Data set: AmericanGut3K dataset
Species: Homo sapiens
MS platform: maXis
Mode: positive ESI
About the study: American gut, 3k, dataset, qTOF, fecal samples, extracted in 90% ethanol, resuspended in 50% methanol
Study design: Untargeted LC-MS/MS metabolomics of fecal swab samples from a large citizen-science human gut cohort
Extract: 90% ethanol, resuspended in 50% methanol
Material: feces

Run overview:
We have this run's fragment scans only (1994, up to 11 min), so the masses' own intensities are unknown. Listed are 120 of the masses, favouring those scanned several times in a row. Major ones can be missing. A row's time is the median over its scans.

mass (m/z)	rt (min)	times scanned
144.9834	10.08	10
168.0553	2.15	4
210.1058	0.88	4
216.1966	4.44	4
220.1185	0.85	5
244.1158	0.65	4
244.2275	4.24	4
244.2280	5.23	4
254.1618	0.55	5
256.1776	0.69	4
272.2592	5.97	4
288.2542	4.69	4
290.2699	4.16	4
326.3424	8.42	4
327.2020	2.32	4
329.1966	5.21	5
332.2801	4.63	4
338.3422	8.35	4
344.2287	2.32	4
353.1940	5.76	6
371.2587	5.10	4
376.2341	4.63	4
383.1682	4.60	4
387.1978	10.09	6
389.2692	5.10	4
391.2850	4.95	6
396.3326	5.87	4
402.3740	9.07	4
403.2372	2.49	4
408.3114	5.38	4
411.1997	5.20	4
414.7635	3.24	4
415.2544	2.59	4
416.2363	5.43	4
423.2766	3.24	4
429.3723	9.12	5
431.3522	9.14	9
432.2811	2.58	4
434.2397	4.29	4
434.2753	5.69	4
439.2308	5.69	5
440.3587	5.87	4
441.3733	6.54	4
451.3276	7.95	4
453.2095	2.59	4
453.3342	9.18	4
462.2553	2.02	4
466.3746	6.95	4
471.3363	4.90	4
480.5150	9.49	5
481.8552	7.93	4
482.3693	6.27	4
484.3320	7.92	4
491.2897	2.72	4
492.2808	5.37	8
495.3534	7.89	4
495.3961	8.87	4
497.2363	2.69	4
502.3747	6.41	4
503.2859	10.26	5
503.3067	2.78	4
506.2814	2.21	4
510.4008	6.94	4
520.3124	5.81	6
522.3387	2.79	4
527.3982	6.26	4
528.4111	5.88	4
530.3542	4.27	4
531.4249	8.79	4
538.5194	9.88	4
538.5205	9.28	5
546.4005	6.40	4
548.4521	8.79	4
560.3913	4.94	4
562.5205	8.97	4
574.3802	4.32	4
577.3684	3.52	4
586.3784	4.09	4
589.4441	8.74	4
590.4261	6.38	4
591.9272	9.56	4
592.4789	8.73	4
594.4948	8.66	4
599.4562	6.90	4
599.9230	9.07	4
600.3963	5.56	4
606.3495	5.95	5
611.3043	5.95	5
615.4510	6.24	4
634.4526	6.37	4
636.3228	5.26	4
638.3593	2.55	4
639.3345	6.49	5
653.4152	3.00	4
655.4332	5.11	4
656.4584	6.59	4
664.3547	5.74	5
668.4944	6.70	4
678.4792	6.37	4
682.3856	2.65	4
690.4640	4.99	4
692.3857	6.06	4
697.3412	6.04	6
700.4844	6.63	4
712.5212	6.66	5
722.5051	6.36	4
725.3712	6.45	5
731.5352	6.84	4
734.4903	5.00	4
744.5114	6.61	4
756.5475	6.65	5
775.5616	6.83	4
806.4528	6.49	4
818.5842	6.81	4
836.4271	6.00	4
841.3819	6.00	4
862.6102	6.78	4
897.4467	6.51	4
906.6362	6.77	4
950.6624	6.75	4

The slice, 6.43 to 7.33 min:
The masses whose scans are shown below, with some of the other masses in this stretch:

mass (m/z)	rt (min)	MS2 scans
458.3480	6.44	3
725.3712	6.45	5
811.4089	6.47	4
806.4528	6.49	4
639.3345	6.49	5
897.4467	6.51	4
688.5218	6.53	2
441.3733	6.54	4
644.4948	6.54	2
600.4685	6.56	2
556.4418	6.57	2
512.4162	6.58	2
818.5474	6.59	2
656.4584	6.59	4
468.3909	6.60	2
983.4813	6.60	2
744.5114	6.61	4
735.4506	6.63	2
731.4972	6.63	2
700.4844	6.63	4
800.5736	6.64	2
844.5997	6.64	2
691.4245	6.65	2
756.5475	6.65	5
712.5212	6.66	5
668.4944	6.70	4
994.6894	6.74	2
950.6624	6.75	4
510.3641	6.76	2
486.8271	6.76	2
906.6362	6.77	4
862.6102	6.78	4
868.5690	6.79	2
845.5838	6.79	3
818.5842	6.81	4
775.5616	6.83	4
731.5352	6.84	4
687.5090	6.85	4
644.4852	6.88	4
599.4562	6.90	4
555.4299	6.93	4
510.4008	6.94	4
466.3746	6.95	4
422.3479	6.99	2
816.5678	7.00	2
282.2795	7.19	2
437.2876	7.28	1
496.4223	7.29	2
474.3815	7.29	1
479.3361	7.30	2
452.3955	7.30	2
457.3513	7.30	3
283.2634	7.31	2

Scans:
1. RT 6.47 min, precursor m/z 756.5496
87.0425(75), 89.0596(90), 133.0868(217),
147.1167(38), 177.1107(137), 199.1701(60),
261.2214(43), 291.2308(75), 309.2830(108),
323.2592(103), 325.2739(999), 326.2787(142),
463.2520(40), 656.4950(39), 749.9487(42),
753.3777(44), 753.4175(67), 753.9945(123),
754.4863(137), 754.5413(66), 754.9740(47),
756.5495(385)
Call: A weak lead: PA 39:4, C42H75O8P, [M+NH4]+. This scan alone may not settle the call.
Peak assignments: m/z 199.1701 C12H23O2+; m/z 261.2214 C18H29O+; m/z 291.2308 C19H31O2+; m/z 323.2592 C20H35O3+; m/z 325.2739 C20H37O3+; m/z 756.5495 C42H79NO8P+ precursor

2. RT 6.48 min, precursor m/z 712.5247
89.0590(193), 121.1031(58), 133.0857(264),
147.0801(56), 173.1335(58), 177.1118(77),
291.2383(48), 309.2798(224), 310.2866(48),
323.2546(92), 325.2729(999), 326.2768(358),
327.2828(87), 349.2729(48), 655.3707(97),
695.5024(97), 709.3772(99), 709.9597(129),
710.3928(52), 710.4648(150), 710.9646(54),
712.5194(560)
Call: Tentative composition C36H74NO12+. This scan alone may not settle the call.
Peak assignments: m/z 89.0590 C4H9O2+; m/z 147.0801 C10H11O+; m/z 309.2798 C20H37O2+; m/z 325.2729 C20H37O3+; m/z 349.2729 C22H37O3+; m/z 712.5194 C36H74NO12+ precursor

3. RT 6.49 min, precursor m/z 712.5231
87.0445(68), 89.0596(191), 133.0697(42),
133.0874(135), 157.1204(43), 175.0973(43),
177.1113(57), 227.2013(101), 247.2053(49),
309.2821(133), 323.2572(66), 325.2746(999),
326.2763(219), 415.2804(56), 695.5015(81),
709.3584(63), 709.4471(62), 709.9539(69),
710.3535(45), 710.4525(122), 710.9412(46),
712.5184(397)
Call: Tentative composition C36H74NO12+. This scan alone may not settle the call.
Peak assignments: m/z 87.0445 C4H7O2+; m/z 89.0596 C4H9O2+; m/z 227.2013 C14H27O2+; m/z 247.2053 C17H27O+; m/z 323.2572 C20H35O3+; m/z 325.2746 C20H37O3+; m/z 712.5184 C36H74NO12+ precursor

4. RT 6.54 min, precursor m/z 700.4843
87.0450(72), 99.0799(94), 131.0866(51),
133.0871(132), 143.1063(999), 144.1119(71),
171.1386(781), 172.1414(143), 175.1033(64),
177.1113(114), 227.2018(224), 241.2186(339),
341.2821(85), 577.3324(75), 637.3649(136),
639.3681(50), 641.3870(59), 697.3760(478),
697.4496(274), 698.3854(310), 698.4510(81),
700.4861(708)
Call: Tentative composition C34H70NO13+.

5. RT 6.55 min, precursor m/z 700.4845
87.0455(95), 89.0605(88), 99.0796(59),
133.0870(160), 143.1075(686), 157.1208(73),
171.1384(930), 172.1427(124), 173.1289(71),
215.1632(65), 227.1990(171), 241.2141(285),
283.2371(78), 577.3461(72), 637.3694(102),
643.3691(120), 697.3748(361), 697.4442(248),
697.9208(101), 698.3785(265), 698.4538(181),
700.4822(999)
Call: Tentative composition C34H70NO13+. This scan alone may not settle the call.

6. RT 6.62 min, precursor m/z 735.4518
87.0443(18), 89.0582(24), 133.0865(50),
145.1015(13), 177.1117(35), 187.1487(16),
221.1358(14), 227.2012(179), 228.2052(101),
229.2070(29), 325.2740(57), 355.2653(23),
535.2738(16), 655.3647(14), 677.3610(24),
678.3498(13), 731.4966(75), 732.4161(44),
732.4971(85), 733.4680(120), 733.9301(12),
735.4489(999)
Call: Tentative composition C35H68NaO14+. Another ion of the same compound would help confirm this.

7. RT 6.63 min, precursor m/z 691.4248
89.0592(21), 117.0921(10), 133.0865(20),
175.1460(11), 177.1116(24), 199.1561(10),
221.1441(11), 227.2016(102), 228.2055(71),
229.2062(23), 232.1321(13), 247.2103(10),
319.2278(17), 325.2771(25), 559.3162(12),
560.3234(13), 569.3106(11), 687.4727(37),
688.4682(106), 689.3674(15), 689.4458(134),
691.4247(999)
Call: Tentative composition C33H64NaO13+. Another ion of the same compound would help confirm this.

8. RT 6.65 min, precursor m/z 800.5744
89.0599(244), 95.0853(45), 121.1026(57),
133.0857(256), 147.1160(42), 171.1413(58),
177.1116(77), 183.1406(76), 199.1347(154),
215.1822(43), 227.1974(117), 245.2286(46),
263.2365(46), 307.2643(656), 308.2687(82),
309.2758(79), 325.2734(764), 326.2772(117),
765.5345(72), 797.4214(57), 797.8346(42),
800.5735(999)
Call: Tentative composition C48H79O9+. The selected precursor is its M+1 isotope peak.

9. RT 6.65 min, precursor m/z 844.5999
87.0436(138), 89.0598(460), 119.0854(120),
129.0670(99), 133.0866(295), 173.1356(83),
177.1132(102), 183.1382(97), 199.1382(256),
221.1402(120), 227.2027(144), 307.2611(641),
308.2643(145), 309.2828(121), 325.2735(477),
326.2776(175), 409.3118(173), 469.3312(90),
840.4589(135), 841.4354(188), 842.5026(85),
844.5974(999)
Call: Fragments with one fitting formula: 119.0854 C9H11+, 89.0598 C4H9O2+, 87.0436 C4H7O2+. No confident formula. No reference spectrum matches.

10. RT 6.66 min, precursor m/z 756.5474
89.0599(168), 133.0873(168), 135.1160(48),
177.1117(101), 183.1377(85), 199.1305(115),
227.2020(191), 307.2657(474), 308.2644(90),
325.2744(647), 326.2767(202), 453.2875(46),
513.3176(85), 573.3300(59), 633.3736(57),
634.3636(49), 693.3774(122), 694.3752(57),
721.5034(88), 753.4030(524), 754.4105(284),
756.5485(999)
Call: Tentative composition C38H78NO13+.

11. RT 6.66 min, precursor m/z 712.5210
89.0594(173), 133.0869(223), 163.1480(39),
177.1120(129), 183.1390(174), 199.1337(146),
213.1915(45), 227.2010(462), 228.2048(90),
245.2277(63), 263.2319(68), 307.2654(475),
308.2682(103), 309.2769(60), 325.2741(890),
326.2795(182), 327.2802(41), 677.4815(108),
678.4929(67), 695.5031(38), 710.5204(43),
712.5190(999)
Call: Likely formula C36H70O12 ([M+NH4]+, ion C36H74NO12+).
Peak assignments: m/z 89.0594 C4H9O2+; m/z 163.1480 C12H19+; m/z 199.1337 C11H19O3+; m/z 227.2010 C14H27O2+; m/z 309.2769 C20H37O2+; m/z 325.2741 C20H37O3+; m/z 677.4815 C36H69O11+ (H2O + NH3 lost); m/z 712.5190 C36H74NO12+ precursor
Ranked candidates for C36H70O12 [M+NH4]+: CCCCCCC(O)CC=CCCCCCCCC(=O)OCCOCCOCCOCCOCCOCCOCCOCCOCCO (in silico) 0.16; something else 0.84

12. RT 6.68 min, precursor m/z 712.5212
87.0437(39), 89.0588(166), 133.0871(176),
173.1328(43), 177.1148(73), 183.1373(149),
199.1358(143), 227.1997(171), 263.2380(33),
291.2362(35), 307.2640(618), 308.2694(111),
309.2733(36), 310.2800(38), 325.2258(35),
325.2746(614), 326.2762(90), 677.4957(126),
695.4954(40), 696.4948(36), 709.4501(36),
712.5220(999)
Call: Tentative composition C36H74NO12+.
Peak assignments: m/z 87.0437 C4H7O2+; m/z 89.0588 C4H9O2+; m/z 173.1328 C13H17+; m/z 183.1373 C11H19O2+; m/z 199.1358 C14H17N+•; m/z 227.1997 C14H27O2+; m/z 263.2380 C18H31O+; m/z 307.2640 C20H35O2+; m/z 325.2746 C20H37O3+; m/z 695.4954 C36H71O12+ (NH3 lost); m/z 712.5220 C36H74NO12+ precursor

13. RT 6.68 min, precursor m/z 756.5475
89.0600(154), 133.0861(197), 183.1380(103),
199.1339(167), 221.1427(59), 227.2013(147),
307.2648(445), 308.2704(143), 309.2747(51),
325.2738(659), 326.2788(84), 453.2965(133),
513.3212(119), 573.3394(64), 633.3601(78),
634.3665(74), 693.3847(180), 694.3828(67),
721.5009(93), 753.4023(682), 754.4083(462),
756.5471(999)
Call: Tentative composition C38H78NO13+.

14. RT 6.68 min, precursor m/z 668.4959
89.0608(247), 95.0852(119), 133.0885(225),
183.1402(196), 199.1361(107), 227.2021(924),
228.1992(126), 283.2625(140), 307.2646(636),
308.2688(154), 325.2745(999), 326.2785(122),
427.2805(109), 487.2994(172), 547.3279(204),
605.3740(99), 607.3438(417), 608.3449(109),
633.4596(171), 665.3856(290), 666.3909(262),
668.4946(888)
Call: Mass differences fit H2O + NH3 to 633.4596. Fragments with one fitting formula: 95.0852 C7H11+. No confident formula. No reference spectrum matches.

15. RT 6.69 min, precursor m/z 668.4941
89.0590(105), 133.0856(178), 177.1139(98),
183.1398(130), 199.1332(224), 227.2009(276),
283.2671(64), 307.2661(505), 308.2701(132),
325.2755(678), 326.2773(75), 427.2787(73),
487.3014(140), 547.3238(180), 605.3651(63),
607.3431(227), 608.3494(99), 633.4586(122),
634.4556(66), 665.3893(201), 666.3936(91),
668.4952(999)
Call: Tentative composition C34H70NO11+. The call may need more than this one scan.

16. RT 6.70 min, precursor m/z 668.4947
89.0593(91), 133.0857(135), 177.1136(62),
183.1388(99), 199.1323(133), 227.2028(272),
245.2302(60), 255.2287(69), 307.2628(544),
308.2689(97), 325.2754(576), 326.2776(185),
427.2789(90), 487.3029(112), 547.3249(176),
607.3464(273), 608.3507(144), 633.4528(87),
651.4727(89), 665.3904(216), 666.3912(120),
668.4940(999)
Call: Tentative composition C34H70NO11+. The call may need more than this one scan.

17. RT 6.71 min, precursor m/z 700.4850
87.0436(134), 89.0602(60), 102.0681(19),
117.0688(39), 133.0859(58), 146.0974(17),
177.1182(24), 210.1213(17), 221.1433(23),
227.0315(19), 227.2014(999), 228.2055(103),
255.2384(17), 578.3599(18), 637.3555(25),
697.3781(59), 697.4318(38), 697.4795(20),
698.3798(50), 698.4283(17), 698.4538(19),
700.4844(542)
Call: [M+NH4]+ of C34H66O13; probably CCCCCCCCCCCC(=O)OCCOCCOCCOCCOCCOCCOCCOCCOCCOCCOC(C)=O or a near isomer.
Peak assignments: m/z 87.0436 C4H7O2+; m/z 89.0602 C4H9O2+; m/z 227.2014 C14H27O2+; m/z 700.4844 C34H70NO13+ precursor

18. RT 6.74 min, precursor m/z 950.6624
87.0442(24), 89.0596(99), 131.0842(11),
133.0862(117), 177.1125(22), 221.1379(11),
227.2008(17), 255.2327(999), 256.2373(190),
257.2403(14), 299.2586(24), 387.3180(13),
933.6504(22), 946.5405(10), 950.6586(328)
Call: [M+NH4]+ of C46H92O18; probably CCCCCCCCCCCCCC(=O)OCCOCCOCCOCCOCCOCCOCCOCCOCCOCCOCCOCCOCCOCCOCCOCCO or a near isomer. Likely class: Fatty Acyls.
Peak assignments: m/z 89.0596 C4H9O2+; m/z 255.2327 C16H31O2+; m/z 950.6586 C46H96NO18+ precursor

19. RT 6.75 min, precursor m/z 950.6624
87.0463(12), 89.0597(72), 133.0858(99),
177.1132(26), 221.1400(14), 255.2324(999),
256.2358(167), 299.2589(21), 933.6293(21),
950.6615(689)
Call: [M+NH4]+ of C46H92O18; probably CCCCCCCCCCCCCC(=O)OCCOCCOCCOCCOCCOCCOCCOCCOCCOCCOCCOCCOCCOCCOCCOCCO or a near isomer. Likely class: Fatty Acyls.
Peak assignments: m/z 89.0597 C4H9O2+; m/z 255.2324 C16H31O2+; m/z 950.6615 C46H96NO18+ precursor

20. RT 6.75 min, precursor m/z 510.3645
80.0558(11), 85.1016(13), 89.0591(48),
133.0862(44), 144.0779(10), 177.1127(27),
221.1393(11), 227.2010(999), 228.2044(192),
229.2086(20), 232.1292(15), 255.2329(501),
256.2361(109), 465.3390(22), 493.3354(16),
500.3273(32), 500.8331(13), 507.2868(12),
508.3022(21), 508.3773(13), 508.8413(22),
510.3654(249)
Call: Tentative composition C25H52NO9+.
Peak assignments: m/z 89.0591 C4H9O2+; m/z 227.2010 C14H27O2+; m/z 255.2329 C16H31O2+; m/z 510.3654 C25H52NO9+ precursor
Ranked candidates for C25H48O9 [M+NH4]+: CCCCCCCCCCCC(=O)OCCOCCOCCOCCOCCOCC(=O)OC 0.42; CCCCCCCCCCCC(=O)OCCOCCOCCOCCOCCOCCC(=O)O 0.12; something else 0.46

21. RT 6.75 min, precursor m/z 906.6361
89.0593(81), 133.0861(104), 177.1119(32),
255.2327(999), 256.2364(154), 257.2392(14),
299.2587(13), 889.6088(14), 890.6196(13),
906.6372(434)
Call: [M+NH4]+ of C44H88O17; probably CCCCCCCCCCCCCC(=O)OCCOCCOCCOCCOCCOCCOCCOCCOCCOCCOCCOCCOCCOCCOCCO or a near isomer. Likely class: Fatty Acyls.
Peak assignments: m/z 89.0593 C4H9O2+; m/z 255.2327 C16H31O2+; m/z 906.6372 C44H92NO17+ precursor

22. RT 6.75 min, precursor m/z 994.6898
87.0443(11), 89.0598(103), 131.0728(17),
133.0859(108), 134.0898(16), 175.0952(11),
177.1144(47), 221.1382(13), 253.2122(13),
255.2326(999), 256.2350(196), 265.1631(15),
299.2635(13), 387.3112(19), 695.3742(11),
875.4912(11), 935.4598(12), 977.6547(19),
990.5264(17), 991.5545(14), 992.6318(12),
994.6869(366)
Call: Tentatively CCCCCCCCCCCCCC(=O)OCCOCCOCCOCCOCCOCCOCCOCCOCCOCCOCCOCCOCCOCCOCCOCCOCCO or a related isomer (C48H96O19, [M+NH4]+).
Peak assignments: m/z 89.0598 C4H9O2+; m/z 255.2326 C16H31O2+; m/z 994.6869 C48H100NO19+ precursor

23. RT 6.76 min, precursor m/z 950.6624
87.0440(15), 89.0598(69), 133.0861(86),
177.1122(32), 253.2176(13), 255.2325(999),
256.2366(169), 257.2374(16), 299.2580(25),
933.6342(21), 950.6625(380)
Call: [M+NH4]+ of C46H92O18; probably CCCCCCCCCCCCCC(=O)OCCOCCOCCOCCOCCOCCOCCOCCOCCOCCOCCOCCOCCOCCOCCOCCO or a near isomer. Likely class: Fatty Acyls.
Peak assignments: m/z 89.0598 C4H9O2+; m/z 255.2325 C16H31O2+; m/z 950.6625 C46H96NO18+ precursor

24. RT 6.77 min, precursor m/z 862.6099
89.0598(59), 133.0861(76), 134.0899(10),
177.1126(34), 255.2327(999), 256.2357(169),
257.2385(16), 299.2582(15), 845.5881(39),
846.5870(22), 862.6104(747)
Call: [M+NH4]+ of C42H84O16; probably CCCCCCCCCCCCCC(=O)OCCOCCOCCOCCOCCOCCOCCOCCOCCOCCOCCOCCOCCOCCO or a near isomer. Likely class: Fatty Acyls.
Peak assignments: m/z 89.0598 C4H9O2+; m/z 255.2327 C16H31O2+; m/z 862.6104 C42H88NO16+ precursor

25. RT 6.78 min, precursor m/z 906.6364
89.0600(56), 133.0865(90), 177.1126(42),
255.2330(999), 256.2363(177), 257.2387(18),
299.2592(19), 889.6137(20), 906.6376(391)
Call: Tentative composition C62H84NO4+. Another ion of the same compound would help confirm this.

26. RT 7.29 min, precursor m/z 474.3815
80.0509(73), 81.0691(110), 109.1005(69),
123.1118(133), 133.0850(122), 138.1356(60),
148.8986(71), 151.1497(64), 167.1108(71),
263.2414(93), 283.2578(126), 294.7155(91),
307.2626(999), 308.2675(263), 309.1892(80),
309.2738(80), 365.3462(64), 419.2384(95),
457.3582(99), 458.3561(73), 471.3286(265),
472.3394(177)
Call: Fragments with one fitting formula: 109.1005 C8H13+, 81.0691 C6H9+. No confident formula. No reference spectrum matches.

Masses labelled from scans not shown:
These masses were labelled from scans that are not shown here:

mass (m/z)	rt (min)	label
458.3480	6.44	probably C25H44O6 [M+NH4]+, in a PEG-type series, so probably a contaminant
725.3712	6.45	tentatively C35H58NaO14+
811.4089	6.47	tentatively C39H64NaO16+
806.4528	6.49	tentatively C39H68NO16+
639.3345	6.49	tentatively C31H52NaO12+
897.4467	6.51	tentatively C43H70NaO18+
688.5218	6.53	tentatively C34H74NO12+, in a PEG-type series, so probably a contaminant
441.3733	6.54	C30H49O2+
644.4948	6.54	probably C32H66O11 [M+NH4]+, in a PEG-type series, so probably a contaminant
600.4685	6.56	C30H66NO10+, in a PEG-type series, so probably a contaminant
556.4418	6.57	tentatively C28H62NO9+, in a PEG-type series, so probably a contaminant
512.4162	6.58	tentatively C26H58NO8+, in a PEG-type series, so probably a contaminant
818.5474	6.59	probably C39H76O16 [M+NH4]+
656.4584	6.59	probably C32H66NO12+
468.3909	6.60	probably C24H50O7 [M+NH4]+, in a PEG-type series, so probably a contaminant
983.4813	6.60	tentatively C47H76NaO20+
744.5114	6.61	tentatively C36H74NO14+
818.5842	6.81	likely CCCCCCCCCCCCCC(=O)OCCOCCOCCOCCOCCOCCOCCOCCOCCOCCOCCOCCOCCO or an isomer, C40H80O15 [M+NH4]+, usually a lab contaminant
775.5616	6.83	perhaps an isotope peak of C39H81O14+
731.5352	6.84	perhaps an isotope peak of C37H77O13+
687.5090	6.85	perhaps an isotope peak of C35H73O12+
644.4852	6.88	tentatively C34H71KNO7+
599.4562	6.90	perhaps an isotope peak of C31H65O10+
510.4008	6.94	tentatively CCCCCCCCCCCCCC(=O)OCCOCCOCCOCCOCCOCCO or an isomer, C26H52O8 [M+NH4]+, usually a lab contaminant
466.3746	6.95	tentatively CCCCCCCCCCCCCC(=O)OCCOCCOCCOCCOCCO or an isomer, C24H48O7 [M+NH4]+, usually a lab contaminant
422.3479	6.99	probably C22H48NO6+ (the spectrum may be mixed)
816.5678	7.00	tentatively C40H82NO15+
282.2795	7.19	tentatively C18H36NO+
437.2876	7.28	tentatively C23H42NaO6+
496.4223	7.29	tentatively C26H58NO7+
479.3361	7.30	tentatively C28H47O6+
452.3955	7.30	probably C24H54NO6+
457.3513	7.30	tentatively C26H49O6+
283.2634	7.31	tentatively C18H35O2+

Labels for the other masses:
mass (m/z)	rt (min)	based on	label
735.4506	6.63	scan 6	tentatively C35H68NaO14+
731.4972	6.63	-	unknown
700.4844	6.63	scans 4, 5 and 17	likely CCCCCCCCCCCC(=O)OCCOCCOCCOCCOCCOCCOCCOCCOCCOCCOC(C)=O or an isomer, C34H66O13 [M+NH4]+, usually a lab contaminant
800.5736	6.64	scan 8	perhaps an isotope peak of C48H79O9+
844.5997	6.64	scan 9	unknown
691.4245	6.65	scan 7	tentatively C33H64NaO13+
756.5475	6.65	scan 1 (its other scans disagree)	tentatively PA 39:4, C42H75O8P [M+NH4]+
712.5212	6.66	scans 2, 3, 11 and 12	probably C36H70O12 [M+NH4]+
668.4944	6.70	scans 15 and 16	tentatively C34H70NO11+
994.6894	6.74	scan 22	tentatively CCCCCCCCCCCCCC(=O)OCCOCCOCCOCCOCCOCCOCCOCCOCCOCCOCCOCCOCCOCCOCCOCCOCCO or an isomer, C48H96O19 [M+NH4]+, usually a lab contaminant
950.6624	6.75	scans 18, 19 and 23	likely CCCCCCCCCCCCCC(=O)OCCOCCOCCOCCOCCOCCOCCOCCOCCOCCOCCOCCOCCOCCOCCOCCO or an isomer, C46H92O18 [M+NH4]+, usually a lab contaminant
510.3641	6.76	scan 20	tentatively C25H52NO9+
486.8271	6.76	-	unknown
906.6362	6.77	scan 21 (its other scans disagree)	likely CCCCCCCCCCCCCC(=O)OCCOCCOCCOCCOCCOCCOCCOCCOCCOCCOCCOCCOCCOCCOCCO or an isomer, C44H88O17 [M+NH4]+, usually a lab contaminant
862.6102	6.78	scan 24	likely CCCCCCCCCCCCCC(=O)OCCOCCOCCOCCOCCOCCOCCOCCOCCOCCOCCOCCOCCOCCO or an isomer, C42H84O16 [M+NH4]+, usually a lab contaminant
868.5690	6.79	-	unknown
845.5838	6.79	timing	probably [M+H]+ of the molecule that gives 862.6102 (C42H84O16), usually a lab contaminant
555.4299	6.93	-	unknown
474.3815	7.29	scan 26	unknown

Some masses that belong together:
- At 6.78 min, 2 masses probably come from one molecule, likely CCCCCCCCCCCCCC(=O)OCCOCCOCCOCCOCCOCCOCCOCCOCCOCCOCCOCCOCCOCCO or an isomer (C42H84O16), usually a lab contaminant: 862.6102 [M+NH4]+ and 845.5838 [M+H]+.